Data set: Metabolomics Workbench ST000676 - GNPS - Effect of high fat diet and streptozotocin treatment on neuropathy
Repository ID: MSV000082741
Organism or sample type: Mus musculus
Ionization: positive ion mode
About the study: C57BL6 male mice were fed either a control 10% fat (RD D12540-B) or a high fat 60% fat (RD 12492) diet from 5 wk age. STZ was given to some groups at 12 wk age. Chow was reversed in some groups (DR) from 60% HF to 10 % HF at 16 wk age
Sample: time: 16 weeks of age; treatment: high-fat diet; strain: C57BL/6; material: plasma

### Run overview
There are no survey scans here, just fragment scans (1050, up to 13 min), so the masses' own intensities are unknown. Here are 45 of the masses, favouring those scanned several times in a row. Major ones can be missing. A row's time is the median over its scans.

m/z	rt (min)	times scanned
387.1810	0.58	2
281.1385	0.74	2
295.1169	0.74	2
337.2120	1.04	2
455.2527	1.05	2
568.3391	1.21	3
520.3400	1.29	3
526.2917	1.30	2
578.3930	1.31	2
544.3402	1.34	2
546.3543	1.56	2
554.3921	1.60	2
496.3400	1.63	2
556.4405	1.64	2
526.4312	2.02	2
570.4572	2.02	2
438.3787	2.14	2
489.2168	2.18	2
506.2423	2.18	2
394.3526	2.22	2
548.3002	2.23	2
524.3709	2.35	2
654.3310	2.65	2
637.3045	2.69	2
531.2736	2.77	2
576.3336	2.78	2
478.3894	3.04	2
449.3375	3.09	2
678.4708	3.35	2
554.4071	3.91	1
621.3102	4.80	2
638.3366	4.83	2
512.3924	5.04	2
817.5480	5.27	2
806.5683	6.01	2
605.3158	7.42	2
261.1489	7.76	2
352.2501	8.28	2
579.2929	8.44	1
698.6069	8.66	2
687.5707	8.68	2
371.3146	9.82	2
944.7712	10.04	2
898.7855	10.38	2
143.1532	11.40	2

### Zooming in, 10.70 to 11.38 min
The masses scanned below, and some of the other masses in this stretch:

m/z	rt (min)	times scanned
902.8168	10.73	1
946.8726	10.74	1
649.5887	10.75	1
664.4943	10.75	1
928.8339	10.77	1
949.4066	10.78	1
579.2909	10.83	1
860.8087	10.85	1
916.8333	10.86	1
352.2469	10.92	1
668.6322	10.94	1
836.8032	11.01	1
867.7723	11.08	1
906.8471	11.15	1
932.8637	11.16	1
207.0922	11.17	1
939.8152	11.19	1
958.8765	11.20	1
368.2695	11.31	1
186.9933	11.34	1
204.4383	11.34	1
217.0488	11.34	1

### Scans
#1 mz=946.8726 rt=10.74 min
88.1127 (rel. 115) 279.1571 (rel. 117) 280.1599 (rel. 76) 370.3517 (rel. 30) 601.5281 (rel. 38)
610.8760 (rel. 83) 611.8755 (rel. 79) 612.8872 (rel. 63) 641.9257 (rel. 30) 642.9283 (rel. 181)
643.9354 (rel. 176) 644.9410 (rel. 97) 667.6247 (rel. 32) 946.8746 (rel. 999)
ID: Tentative composition C60H116NO6+. This scan alone may not settle the call.

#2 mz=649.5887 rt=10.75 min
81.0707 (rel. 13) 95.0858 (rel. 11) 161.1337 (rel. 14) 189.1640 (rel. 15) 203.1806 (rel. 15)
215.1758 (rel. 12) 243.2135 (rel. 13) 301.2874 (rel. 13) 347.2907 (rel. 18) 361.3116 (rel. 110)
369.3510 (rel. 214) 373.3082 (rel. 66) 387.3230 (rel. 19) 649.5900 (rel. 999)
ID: A weak lead: CE 18:2, C45H76O2, [M+H]+. Estimated probability 0.55.
Fragment ions: 81.0707 = C6H9+ | 95.0858 = C7H11+ | 161.1337 = C12H17+ | 189.1640 = C14H21+ | 203.1806 = C15H23+ | 301.2874 = C22H37+ | 361.3116 = C24H41O2+ | 369.3510 = C27H45+ | 373.3082 = C25H41O2+ | 387.3230 = C26H43O2+ | 649.5900 = C45H77O2+ precursor

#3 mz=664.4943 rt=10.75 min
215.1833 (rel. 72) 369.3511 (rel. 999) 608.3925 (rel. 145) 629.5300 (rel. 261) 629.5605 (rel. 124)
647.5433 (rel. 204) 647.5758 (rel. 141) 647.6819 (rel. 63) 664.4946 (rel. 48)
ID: Tentative composition C39H70NO5S+. This scan alone may not settle the call. Estimated probability 0.73.
Fragment ions: 215.1833 = C13H27S+ | 369.3511 = C27H45+ | 664.4946 = C39H70NO5S+ precursor

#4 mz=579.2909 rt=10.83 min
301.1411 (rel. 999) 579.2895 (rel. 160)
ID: Tentative composition C32H44NaO8+. This scan alone may not settle the call. Estimated probability 0.87.
Fragment ions: 301.1411 = C16H22NaO4+ | 579.2895 = C32H44NaO8+ precursor

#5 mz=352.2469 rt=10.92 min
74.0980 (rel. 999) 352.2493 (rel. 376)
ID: Tentative composition C20H34NO4+. This scan alone may not settle the call.

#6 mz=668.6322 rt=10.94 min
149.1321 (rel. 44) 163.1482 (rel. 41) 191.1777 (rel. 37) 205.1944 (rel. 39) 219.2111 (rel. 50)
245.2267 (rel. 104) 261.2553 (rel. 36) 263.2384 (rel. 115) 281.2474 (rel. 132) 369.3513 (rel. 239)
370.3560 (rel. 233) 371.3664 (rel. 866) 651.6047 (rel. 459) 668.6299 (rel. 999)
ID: Likely formula C45H78O2 ([M+NH4]+, ion C45H82NO2+). Estimated probability 0.95. Likely class: Steroids and steroid derivatives.
Fragment ions: 149.1321 = C11H17+ | 163.1482 = C12H19+ | 205.1944 = C15H25+ | 219.2111 = C16H27+ | 245.2267 = C18H29+ | 263.2384 = C18H31O+ | 281.2474 = C18H33O2+ | 369.3513 = C27H45+ | 371.3664 = C27H47+ | 651.6047 = C45H79O2+ (NH3 lost) | 668.6299 = C45H82NO2+ precursor
Structure candidates for C45H78O2 [M+NH4]+, most likely first: CCCCCC=CCC=CCCCCCCCC(=O)OC1CCC2(C)C(CCC3C2CCC2(C)C(C(C)CCCC(C)C)CCC32)C1 0.43 | CCCCCC=CCC=CCCCCCCCC(=O)OCC(C)CCCC(C)C1CCC2C3CCC4CCCCC4(C)C3CCC12C 0.11 | CCCCCC=CCC=CCCCCCCCC(=O)OC1CCCC2CCC3C4CCC(C(C)CCCC(C)C)C4(C)CCC3C21C 0.03 | CCC=CCCC=CCCCCCCCCCC(=O)OC1CCC2C(CCC3C2CCC2C(C(C)CCC(CC)C(C)C)CCC23)C1 0.03 | something else 0.40

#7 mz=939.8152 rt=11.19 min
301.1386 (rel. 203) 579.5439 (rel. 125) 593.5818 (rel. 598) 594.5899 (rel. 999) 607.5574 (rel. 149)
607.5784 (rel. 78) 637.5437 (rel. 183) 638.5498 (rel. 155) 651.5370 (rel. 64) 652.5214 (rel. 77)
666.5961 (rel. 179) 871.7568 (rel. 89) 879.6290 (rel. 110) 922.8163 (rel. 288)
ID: Tentative composition C59H107N2O6+. Another ion of the same compound would help confirm this.

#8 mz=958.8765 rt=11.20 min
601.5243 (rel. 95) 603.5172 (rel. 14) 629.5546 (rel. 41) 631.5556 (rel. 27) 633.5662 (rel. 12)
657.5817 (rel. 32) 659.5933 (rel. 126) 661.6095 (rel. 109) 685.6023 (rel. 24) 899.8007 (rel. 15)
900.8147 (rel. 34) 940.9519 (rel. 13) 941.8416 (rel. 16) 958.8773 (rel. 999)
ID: The ion is C61H116NO6+. Estimated probability 1.00. Likely class: Glycerolipids.
Fragment ions: 629.5546 = C41H73O4+ | 631.5556 = C40H73NO4+• | 657.5817 = C43H77O4+ | 659.5933 = C43H79O4+ | 661.6095 = C43H81O4+ | 685.6023 = C44H79NO4+• | 899.8007 = C58H107O6+ (C3H9N lost) | 900.8147 = C58H108O6+• | 958.8773 = C61H116NO6+ precursor

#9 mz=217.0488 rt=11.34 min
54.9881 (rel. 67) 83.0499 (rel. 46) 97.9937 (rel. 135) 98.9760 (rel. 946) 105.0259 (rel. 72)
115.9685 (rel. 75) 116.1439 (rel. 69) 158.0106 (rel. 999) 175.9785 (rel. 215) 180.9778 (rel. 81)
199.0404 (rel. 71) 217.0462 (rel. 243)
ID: Likely calcium adduct ion: CaC4H14N2O4Na+. Estimated probability 0.58.

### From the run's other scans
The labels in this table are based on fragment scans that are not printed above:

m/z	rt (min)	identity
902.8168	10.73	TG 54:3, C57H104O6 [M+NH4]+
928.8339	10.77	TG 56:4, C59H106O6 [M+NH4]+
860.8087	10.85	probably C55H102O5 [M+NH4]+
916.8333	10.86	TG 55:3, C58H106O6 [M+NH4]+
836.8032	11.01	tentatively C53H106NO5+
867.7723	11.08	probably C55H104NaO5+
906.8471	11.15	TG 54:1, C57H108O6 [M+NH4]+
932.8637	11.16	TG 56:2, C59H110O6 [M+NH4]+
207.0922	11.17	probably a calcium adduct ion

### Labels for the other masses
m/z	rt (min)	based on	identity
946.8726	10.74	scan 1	tentatively C60H116NO6+
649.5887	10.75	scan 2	tentatively CE 18:2, C45H76O2 [M+H]+
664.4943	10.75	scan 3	tentatively C39H70NO5S+
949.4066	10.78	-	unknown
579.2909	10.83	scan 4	tentatively C32H44NaO8+
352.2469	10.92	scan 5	tentatively C20H34NO4+
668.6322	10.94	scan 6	probably C45H78O2 [M+NH4]+
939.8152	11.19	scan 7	tentatively C59H107N2O6+
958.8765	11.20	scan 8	C61H116NO6+
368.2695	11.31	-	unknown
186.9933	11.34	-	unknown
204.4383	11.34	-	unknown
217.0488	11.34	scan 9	probably a calcium adduct ion